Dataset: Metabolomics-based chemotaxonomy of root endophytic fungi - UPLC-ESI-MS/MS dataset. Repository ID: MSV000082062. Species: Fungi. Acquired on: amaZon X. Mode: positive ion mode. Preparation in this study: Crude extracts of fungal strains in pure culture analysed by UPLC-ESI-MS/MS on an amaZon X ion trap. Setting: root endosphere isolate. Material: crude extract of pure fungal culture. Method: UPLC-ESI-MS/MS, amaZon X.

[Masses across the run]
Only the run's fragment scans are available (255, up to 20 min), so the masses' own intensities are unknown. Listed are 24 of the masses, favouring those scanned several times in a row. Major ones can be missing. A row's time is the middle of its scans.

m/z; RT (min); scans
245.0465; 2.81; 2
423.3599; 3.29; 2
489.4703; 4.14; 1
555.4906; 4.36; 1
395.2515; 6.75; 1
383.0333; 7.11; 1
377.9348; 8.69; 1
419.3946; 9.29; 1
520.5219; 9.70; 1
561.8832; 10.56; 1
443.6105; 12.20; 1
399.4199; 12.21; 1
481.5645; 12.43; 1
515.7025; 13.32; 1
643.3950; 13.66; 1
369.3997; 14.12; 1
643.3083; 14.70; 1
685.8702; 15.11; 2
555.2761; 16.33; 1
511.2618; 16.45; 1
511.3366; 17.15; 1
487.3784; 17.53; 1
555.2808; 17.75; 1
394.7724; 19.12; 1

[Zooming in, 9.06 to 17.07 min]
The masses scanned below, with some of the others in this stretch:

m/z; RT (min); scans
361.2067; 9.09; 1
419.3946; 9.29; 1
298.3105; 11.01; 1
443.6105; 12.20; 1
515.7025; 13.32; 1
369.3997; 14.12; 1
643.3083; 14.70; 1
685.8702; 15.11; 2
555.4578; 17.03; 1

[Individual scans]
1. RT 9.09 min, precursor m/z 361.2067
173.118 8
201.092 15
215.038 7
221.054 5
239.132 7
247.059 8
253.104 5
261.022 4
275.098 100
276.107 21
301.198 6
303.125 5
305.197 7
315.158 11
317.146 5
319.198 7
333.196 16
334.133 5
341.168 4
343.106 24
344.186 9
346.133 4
[M]+ of C25H30P; best candidate, uncertain: heptyl(triphenyl)phosphanium, CCCCCCC[P+](c1ccccc1)(c1ccccc1)c1ccccc1. Confidence 0.65.
Peak assignments: m/z 221.054 C15H10P+; m/z 275.098 C19H16P+; m/z 317.146 C22H22P+
Chance of each structure for C25H30P [M]+: heptyl(triphenyl)phosphanium, CCCCCCC[P+](c1ccccc1)(c1ccccc1)c1ccccc1 0.65; not listed 0.35

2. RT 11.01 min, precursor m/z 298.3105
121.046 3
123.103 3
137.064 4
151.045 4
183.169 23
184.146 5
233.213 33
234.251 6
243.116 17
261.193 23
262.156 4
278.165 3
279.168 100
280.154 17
Ion formula probably C19H40NO+. Much of the strong signal is not assigned to this ion.

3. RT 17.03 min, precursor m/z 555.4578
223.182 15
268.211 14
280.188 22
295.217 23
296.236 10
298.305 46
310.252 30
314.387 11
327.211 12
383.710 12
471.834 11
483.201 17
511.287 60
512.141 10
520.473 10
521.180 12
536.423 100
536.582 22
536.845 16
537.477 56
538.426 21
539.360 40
Ion formula probably C33H63O6+. A better scan would help confirm this. Much of the strong signal is not assigned to this ion.

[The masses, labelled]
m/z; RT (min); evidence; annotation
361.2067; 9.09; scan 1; tentatively heptyl(triphenyl)phosphanium, C25H30P [M]+
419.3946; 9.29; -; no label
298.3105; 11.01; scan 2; tentatively C19H40NO+ (the spectrum may be mixed)
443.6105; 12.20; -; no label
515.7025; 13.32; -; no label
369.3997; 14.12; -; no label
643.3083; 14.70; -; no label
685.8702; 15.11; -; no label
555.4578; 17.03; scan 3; tentatively C33H63O6+ (the spectrum may be mixed)